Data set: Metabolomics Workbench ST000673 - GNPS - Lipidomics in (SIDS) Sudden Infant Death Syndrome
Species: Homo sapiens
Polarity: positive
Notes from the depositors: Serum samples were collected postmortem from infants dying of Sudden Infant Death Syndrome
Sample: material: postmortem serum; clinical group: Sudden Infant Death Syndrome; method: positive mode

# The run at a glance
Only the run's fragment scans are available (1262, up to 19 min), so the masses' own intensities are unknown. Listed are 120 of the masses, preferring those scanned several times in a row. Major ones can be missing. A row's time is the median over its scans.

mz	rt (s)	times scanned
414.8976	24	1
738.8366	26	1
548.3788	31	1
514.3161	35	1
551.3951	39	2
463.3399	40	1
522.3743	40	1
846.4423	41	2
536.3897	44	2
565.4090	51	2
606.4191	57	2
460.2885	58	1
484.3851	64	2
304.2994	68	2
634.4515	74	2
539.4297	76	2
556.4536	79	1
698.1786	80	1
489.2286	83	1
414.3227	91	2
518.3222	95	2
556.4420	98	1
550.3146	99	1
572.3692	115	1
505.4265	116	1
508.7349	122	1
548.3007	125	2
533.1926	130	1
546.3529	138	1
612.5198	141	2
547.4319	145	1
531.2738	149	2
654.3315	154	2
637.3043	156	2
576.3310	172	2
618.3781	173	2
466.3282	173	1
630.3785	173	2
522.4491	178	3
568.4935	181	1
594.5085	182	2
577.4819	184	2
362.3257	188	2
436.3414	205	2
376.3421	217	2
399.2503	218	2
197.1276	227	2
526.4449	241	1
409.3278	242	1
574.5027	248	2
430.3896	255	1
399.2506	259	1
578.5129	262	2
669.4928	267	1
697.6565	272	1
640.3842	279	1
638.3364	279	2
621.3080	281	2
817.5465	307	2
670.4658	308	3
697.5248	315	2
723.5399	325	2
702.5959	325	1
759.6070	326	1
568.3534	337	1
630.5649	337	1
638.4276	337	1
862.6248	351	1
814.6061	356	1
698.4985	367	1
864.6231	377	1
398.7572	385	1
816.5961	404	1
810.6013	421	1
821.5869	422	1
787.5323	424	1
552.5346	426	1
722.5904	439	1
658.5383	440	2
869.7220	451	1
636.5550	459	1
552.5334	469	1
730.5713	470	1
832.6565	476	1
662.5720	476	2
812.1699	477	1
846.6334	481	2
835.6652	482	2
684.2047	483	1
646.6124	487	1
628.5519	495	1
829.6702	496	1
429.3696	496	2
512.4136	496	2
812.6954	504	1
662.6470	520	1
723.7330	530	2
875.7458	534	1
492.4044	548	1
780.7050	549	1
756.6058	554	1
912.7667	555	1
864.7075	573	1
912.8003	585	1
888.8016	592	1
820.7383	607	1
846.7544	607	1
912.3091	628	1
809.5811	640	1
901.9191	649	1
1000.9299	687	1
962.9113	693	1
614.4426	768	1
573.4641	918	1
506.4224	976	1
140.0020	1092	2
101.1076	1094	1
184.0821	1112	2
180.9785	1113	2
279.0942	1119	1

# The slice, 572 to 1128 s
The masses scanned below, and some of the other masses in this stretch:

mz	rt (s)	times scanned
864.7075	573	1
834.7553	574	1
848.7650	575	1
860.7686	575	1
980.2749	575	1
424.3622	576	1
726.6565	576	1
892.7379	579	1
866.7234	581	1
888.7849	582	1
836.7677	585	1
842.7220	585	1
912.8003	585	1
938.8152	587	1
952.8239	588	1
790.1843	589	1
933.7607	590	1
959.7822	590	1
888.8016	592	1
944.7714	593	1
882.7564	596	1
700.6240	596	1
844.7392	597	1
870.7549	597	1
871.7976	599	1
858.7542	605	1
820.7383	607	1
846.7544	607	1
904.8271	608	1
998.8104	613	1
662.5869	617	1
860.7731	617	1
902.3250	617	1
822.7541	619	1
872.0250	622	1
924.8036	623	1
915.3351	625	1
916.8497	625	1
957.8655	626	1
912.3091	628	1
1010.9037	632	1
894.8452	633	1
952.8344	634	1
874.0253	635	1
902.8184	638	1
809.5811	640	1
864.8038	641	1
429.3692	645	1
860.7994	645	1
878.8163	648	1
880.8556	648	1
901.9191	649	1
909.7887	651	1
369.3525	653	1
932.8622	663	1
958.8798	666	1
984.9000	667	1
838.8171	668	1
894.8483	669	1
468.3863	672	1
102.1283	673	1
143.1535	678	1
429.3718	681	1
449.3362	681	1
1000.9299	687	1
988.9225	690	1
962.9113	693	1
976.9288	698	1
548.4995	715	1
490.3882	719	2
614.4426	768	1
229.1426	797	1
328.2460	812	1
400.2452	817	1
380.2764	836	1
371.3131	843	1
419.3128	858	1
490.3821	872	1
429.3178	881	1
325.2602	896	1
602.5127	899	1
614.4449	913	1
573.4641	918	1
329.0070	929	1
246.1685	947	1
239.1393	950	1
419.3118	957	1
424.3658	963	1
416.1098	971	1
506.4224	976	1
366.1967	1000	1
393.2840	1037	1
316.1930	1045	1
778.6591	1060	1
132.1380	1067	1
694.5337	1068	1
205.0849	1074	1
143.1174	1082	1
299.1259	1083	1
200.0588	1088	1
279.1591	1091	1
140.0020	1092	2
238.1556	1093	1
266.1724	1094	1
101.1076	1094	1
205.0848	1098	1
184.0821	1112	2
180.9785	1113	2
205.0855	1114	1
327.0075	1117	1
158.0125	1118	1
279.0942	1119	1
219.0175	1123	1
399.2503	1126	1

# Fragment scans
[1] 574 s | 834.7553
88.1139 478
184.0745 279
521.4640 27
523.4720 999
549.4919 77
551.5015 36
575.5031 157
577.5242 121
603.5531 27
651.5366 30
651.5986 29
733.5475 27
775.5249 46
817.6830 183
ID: The ion is C52H100NO6+. Likely class: Glycerolipids.
Peaks: 523.4720 C33H63O4+; 549.4919 C35H65O4+; 575.5031 C37H67O4+; 577.5242 C37H69O4+

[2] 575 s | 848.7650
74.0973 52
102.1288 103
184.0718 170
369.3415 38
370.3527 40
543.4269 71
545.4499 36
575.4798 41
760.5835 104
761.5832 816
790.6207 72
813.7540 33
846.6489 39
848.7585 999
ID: Fragments with one fitting formula: 102.1288 C6H16N+, 74.0973 C4H12N+.

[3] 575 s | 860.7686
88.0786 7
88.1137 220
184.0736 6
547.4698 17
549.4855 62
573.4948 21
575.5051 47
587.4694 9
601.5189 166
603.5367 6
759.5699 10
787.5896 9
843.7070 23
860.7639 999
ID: The ion is C54H102NO6+.
Peaks: 547.4698 C35H63O4+; 549.4855 C35H65O4+; 575.5051 C37H67O4+; 601.5189 C39H69O4+; 860.7639 precursor

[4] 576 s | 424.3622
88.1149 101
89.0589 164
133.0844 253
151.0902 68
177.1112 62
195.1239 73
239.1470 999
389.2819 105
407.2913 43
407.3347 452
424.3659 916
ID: Tentative composition C22H50NO6+. This spectrum alone may not be enough to confirm it.

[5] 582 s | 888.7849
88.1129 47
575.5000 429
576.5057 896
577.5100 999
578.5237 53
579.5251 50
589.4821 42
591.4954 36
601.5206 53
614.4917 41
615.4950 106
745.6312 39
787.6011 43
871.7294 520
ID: Tentative composition C56H104NO6+. What was isolated is the M+2 isotope of that ion.

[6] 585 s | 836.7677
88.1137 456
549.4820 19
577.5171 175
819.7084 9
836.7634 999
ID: Tentative composition C52H102NO6+. A better scan would help confirm this.

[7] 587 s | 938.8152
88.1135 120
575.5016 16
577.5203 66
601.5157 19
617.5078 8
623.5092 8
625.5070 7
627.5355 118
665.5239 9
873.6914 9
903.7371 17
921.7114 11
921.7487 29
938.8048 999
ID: The ion is C60H108NO6+.
Peaks: 575.5016 C37H67O4+; 577.5203 C37H69O4+; 601.5157 C39H69O4+; 623.5092 C41H67O4+; 627.5355 C41H71O4+

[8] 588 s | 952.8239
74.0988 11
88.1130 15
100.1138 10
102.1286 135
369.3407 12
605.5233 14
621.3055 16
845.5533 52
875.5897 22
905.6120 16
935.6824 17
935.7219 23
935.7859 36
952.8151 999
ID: Fragments with one fitting formula: 102.1286 C6H16N+, 88.1130 C5H14N+.

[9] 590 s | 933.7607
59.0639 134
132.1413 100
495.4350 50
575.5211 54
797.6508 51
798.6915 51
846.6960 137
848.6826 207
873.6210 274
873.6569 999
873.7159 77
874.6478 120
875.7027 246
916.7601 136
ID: Tentative composition C59H101N2O6+. This ion alone may not settle the call.

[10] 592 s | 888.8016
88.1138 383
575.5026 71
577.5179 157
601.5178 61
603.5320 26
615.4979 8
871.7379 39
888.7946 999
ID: The ion is C56H106NO6+.

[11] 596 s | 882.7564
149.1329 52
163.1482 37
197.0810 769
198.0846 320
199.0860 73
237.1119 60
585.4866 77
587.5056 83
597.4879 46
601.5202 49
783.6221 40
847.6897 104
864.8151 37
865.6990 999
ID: The ion is C56H100NO6+.

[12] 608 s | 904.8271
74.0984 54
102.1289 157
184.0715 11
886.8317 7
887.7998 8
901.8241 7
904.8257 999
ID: Tentative composition C57H110NO6+. A better scan would help confirm this.
Peaks: 887.7998 C57H107O6+ (loss of NH3); 904.8257 precursor

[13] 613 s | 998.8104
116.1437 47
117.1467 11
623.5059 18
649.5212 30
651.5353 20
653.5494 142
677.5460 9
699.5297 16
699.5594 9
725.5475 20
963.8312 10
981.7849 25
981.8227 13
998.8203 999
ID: Tentative composition C65H108NO6+. Likely class: Glycerolipids.
Peaks: 623.5059 C41H67O4+; 649.5212 C43H69O4+; 651.5353 C43H71O4+; 653.5494 C43H73O4+; 677.5460 C45H73O4+; 699.5297 C47H71O4+; 699.5594 C44H75O6+; 725.5475 C49H73O4+; 981.7849 C65H105O6+ (loss of NH3); 998.8203 precursor

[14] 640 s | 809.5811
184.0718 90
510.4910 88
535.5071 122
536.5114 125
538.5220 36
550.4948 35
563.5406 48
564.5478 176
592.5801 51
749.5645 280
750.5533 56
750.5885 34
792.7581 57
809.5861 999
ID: Tentative composition C45H82N2O8P+.
Peaks: 535.5071 C35H67O3+; 538.5220 C34H68NO3+; 592.5801 C42H74N+; 809.5861 precursor

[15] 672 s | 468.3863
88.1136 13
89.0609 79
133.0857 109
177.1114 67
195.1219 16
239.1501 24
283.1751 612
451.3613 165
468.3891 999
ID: C24H54NO7+; most likely C24H50O7 as [M+NH4]+. No structure assigned. Likely class: Organooxygen compounds. A better scan would help confirm this.
Peaks: 283.1751 C12H27O7+ (loss of C12H27N); 451.3613 C24H51O7+ (loss of NH3); 468.3891 precursor
Candidates for C24H50O7 [M+NH4]+, with the chance of each: 36% Hexaethylene glycol monododecyl ether, CCCCCCCCCCCCOCCOCCOCCOCCOCCOCCO; 3% CCCCCCCCCCC(C)OCCOCCOCCOCCOCCOCCO (in silico); 3% CCCCCCCC(CCCC)OCCOCCOCCOCCOCCOCCO; 58% other

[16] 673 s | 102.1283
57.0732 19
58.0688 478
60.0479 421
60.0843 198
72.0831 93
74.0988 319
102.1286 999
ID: Tentative composition C6H16N+. Much of the strong signal is not assigned to this ion.

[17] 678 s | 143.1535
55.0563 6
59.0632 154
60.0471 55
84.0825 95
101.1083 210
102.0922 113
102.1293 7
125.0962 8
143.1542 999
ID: Fragments with one fitting formula: 101.1083 C5H13N2+.

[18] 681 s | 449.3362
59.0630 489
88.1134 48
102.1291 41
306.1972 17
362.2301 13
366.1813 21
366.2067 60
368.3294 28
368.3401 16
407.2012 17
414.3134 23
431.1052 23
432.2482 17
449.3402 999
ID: Fragments with one fitting formula: 102.1291 C6H16N+, 88.1134 C5H14N+.

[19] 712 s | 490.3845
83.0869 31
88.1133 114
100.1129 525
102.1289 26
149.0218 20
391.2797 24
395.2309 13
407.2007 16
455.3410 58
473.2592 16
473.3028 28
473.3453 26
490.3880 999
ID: Fragments with one fitting formula: 100.1129 C6H14N+, 88.1133 C5H14N+, 83.0869 C6H11+. Candidate ion formulas, none certain: C25H52N3O6+, score 0.14.

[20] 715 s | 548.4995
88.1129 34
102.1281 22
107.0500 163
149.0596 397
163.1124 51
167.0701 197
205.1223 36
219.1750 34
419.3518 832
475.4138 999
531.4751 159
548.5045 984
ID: [M+NH4]+ of C35H62O3; a weak lead is Irganox 1076, CCCCCCCCCCCCCCCCCCOC(=O)CCc1cc(C(C)(C)C)c(O)c(C(C)(C)C)c1 or something close to it. Likely class: Fatty Acyls.
Peaks: 107.0500 C7H7O+; 149.0596 C9H9O2+; 163.1124 C11H15O+; 167.0701 C9H11O3+; 419.3518 C27H47O3+ (loss of C8H19N); 475.4138 C31H55O3+ (loss of C4H11N); 531.4751 C35H63O3+ (loss of NH3); 548.5045 precursor

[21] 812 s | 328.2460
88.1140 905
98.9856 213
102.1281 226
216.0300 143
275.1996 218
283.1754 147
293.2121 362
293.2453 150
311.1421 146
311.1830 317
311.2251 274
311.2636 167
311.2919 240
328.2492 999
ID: Fragments with one fitting formula: 102.1281 C6H16N+.

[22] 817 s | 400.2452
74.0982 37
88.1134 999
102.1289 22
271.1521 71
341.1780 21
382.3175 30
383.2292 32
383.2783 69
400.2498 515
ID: Fragments with one fitting formula: 88.1134 C5H14N+. Candidate ion formulas, none certain: C17H39NO7P+, score 0.31.

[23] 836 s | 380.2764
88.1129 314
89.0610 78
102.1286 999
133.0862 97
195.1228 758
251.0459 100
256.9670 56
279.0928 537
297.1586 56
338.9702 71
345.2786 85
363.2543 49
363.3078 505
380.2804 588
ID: Fragments with one fitting formula: 102.1286 C6H16N+, 89.0610 C4H9O2+, 88.1129 C5H14N+.

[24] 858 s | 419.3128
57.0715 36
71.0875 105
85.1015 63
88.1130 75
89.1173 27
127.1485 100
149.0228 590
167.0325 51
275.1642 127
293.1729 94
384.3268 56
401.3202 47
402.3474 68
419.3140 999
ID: [M+H]+ of C26H42O4; probably Diisononyl phthalate, CC(C)CCCCCCOC(=O)c1ccccc1C(=O)OCCCCCCC(C)C or a near isomer. Likely class: Benzene and substituted derivatives. A better scan would help confirm this.
Peaks: 85.1015 C6H13+; 127.1485 C9H19+; 149.0228 C8H5O3+; 275.1642 C17H23O3+ (loss of C9H20O); 293.1729 C17H25O4+ (loss of C9H18); 419.3140 precursor

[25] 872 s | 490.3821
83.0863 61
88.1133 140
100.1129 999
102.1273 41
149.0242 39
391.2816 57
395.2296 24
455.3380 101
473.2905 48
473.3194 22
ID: Fragments with one fitting formula: 100.1129 C6H14N+, 88.1133 C5H14N+, 83.0863 C6H11+.

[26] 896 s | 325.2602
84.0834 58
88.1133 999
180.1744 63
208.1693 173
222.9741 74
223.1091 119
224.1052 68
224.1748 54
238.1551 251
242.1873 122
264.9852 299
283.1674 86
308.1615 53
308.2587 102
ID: Fragments with one fitting formula: 88.1133 C5H14N+. Candidate ion formulas, none certain: C17H33N4O2+, score 0.14.

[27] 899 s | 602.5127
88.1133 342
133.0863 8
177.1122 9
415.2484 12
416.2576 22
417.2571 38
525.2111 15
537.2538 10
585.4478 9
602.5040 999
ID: Fragments with one fitting formula: 88.1133 C5H14N+. Candidate ion formulas, none certain: C38H68NO4+, score 0.37.

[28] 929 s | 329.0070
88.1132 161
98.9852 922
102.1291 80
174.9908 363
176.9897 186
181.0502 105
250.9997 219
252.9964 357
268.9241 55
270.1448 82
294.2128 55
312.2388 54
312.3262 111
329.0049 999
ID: Fragments with one fitting formula: 102.1291 C6H16N+, 88.1132 C5H14N+.

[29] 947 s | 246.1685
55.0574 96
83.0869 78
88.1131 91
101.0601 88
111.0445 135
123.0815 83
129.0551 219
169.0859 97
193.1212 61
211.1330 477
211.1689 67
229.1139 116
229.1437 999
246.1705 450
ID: Tentative composition C12H24NO4+.
Peaks: 83.0869 C6H11+ (loss of C6H13NO4); 88.1131 C5H14N+ (loss of C7H10O4); 101.0601 C5H9O2+ (loss of C7H15NO2); 111.0445 C6H7O2+; 123.0815 C8H11O+; 129.0551 C6H9O3+ (loss of C6H15NO); 169.0859 C9H13O3+; 193.1212 C12H17O2+ (loss of 2 H2O + NH3); 211.1330 C12H19O3+ (loss of H2O + NH3); 229.1437 C12H21O4+ (loss of NH3); 246.1705 precursor

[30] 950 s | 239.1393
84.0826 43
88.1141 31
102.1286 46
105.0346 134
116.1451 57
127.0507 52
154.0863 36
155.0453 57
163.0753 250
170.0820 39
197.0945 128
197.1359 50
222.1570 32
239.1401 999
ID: Fragments with one fitting formula: 102.1286 C6H16N+.

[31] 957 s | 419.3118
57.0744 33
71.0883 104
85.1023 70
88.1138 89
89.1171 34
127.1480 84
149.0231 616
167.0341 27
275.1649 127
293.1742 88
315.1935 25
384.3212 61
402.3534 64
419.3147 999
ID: [M+H]+ of C26H42O4; a weak lead is Diisononyl phthalate, CC(C)CCCCCCOC(=O)c1ccccc1C(=O)OCCCCCCC(C)C or something close to it. Likely class: Benzene and substituted derivatives. A better scan would help confirm this.
Peaks: 85.1023 C6H13+; 127.1480 C9H19+; 149.0231 C8H5O3+; 167.0341 C8H7O4+; 275.1649 C17H23O3+ (loss of C9H20O); 293.1742 C17H25O4+ (loss of C9H18); 419.3147 precursor

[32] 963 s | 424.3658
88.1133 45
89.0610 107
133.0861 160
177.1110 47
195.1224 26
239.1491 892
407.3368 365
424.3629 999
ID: Tentative composition C22H50NO6+.
Peaks: 239.1491 C10H23O6+ (loss of C12H27N); 407.3368 C22H47O6+ (loss of NH3); 424.3629 precursor
Candidates for C22H46O6 [M+NH4]+, with the chance of each: 20% Laureth-5, CCCCCCCCCCCCOCCOCCOCCOCCOCCO; 80% other

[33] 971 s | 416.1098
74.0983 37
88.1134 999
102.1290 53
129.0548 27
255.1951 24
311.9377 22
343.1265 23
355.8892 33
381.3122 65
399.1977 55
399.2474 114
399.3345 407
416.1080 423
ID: Fragments with one fitting formula: 102.1290 C6H16N+, 88.1134 C5H14N+.

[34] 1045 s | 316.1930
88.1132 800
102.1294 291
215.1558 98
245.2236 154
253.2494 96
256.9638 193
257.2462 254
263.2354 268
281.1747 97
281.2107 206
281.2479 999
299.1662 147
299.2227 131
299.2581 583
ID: Neutral losses: NH3 to 299.1662. Fragments with one fitting formula: 88.1132 C5H14N+.

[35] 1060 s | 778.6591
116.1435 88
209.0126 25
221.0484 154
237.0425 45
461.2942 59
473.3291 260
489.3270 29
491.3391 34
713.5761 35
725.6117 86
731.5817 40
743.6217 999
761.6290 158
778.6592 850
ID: Neutral losses: H2O + NH3 to 743.6217. Fragments with one fitting formula: 116.1435 C7H18N+.

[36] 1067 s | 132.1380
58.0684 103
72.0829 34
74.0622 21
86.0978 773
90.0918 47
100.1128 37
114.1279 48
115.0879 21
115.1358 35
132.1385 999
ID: C7H18NO+; most likely C7H17NO as [M+H]+. No structure assigned. Likely class: Organonitrogen compounds.
Peaks: 86.0978 C5H12N+ (loss of C2H6O); 90.0918 C4H12NO+ (loss of C3H6); 100.1128 C6H14N+ (loss of CH4O); 114.1279 C7H16N+ (loss of H2O); 132.1385 precursor
Candidates for C7H17NO [M+H]+, with the chance of each: 13% N-methyl-N-propylpropan-1-amine oxide, CCC[N+](C)([O-])CCC (in silico); 87% other

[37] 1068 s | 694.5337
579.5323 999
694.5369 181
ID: Tentative composition C37H77NO8P+. A better scan would help confirm this.

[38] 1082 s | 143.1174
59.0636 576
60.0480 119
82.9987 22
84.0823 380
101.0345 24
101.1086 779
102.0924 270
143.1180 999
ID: The ion is C7H15N2O+.

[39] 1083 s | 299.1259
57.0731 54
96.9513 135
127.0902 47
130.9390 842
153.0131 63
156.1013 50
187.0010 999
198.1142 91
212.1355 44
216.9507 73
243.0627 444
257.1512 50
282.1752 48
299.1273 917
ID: C12H28O2PS2+; most likely C12H27O2PS2 as [M+H]+. No structure assigned. A better scan would help confirm this.
Peaks: 96.9513 H2O2PS+; 130.9390 H4O2PS2+ (loss of C12H24); 153.0131 C4H10O2PS+ (loss of C8H18S); 187.0010 C4H12O2PS2+ (loss of C8H16); 243.0627 C8H20O2PS2+ (loss of C4H8); 299.1273 precursor
Candidates for C12H27O2PS2 [M+H]+, with the chance of each: 12% 1-bis(butylsulfanyl)phosphoryloxybutane, CCCCOP(=O)(SCCCC)SCCCC; 9% CC(C)COP(=O)(SCC(C)C)SCC(C)C; 79% other

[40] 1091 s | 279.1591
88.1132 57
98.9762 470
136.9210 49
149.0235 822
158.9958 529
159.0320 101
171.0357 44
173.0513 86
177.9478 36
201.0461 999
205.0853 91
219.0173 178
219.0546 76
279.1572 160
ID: Reads as calcium adduct ion (CaC10H27N2O4+).

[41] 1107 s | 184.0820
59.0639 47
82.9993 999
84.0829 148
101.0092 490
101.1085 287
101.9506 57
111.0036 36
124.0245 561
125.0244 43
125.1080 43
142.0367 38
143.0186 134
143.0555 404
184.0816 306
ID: No annotation.

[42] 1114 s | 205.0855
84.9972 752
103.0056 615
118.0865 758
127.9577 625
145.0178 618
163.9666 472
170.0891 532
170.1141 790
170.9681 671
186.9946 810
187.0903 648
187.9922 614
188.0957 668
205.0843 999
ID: Tentative composition C12H13O3+. This spectrum alone may not be enough to confirm it. Much of the strong signal is not assigned to this ion.

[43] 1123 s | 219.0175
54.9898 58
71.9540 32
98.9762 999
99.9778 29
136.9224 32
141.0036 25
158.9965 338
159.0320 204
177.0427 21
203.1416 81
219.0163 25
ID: Likely metal adduct ion.

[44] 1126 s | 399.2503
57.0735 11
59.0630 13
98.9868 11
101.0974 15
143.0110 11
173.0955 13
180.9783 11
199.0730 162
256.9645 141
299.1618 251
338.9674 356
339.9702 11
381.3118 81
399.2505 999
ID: Tentative composition C18H40O7P+.

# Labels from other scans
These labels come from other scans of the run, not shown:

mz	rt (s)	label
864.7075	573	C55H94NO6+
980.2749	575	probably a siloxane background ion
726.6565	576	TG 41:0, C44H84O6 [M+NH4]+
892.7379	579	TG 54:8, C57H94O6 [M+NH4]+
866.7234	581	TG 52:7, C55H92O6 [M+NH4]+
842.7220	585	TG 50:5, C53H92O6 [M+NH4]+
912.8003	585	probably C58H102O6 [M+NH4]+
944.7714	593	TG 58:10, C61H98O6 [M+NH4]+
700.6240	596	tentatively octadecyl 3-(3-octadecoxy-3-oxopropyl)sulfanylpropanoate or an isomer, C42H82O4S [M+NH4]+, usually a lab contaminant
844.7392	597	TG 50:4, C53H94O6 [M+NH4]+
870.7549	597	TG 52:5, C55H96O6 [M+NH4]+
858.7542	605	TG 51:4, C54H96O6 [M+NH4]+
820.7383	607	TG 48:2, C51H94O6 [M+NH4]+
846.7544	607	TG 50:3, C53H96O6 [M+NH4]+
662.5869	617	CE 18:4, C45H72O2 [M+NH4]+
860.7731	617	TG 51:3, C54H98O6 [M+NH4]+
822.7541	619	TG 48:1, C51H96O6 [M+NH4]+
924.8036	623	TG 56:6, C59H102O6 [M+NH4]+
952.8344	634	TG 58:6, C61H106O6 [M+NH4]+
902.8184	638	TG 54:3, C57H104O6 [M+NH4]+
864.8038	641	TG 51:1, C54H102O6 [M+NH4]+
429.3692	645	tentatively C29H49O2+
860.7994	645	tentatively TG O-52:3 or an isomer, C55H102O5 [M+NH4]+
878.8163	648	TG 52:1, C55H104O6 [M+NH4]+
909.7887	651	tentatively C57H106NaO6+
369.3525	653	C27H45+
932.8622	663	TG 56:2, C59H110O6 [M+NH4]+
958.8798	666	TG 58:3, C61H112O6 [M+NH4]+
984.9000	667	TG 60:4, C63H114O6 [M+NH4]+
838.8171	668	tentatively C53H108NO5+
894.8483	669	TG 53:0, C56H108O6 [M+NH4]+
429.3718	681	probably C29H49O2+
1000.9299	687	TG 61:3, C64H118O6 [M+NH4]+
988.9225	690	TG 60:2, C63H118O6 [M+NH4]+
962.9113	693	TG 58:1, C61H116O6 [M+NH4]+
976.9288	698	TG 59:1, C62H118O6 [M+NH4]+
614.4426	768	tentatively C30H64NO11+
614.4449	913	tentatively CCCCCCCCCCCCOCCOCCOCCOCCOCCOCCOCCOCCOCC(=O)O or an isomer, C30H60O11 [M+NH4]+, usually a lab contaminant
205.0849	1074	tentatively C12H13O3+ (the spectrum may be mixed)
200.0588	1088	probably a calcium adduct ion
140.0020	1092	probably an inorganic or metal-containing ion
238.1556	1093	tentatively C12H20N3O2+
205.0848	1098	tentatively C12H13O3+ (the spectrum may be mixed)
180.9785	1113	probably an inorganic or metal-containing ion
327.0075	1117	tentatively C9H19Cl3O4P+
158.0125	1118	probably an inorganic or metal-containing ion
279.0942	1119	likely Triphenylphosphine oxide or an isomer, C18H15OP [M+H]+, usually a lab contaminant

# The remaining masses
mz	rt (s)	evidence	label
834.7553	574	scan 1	C52H100NO6+
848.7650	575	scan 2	no label
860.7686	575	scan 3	C54H102NO6+
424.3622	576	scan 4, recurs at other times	tentatively C22H50NO6+ (perhaps background, or a peak's tail)
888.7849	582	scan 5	perhaps an isotope peak of C56H104NO6+
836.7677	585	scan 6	tentatively C52H102NO6+
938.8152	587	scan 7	C60H108NO6+
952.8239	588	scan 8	no label
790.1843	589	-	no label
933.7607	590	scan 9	tentatively C59H101N2O6+
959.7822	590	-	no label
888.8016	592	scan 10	probably C56H106NO6+
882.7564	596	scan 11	probably C56H100NO6+
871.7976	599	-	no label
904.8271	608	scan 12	tentatively C57H110NO6+
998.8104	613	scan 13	tentatively C65H108NO6+
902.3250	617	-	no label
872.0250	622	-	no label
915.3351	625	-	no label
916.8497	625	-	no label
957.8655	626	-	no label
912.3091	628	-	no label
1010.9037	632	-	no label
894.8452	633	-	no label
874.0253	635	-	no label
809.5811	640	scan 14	tentatively C45H82N2O8P+
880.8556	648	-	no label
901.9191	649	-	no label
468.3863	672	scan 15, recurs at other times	probably C24H50O7 [M+NH4]+ (perhaps background, or a peak's tail)
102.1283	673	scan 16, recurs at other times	tentatively C6H16N+ (the spectrum may be mixed) (perhaps background, or a peak's tail)
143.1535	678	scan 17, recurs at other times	no label (perhaps background, or a peak's tail)
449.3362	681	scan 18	no label
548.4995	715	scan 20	tentatively Irganox 1076 or an isomer, C35H62O3 [M+NH4]+, usually a lab contaminant
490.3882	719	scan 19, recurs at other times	no label (perhaps background, or a peak's tail)
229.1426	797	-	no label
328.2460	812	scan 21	no label
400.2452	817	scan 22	no label
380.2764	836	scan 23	no label
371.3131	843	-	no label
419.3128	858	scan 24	likely Diisononyl phthalate or an isomer, C26H42O4 [M+H]+, usually a lab contaminant
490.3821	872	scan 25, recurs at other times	no label (perhaps background, or a peak's tail)
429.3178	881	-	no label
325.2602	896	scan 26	no label
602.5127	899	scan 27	no label
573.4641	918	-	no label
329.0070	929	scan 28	no label
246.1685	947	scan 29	tentatively C12H24NO4+
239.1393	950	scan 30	no label
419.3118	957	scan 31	tentatively Diisononyl phthalate or an isomer, C26H42O4 [M+H]+, usually a lab contaminant
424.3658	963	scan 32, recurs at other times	tentatively C22H50NO6+ (perhaps background, or a peak's tail)
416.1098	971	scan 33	no label
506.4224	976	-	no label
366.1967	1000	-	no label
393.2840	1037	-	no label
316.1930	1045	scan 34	no label
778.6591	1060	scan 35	no label
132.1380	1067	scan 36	probably C7H17NO [M+H]+
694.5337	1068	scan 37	tentatively C37H77NO8P+
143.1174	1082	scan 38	probably C7H15N2O+
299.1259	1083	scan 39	probably C12H27O2PS2 [M+H]+
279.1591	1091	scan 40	probably a calcium adduct ion
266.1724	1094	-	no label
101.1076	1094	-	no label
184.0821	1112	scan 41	no label
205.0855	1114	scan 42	tentatively C12H13O3+ (the spectrum may be mixed)
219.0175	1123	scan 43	probably a metal adduct ion
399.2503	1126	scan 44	tentatively C18H40O7P+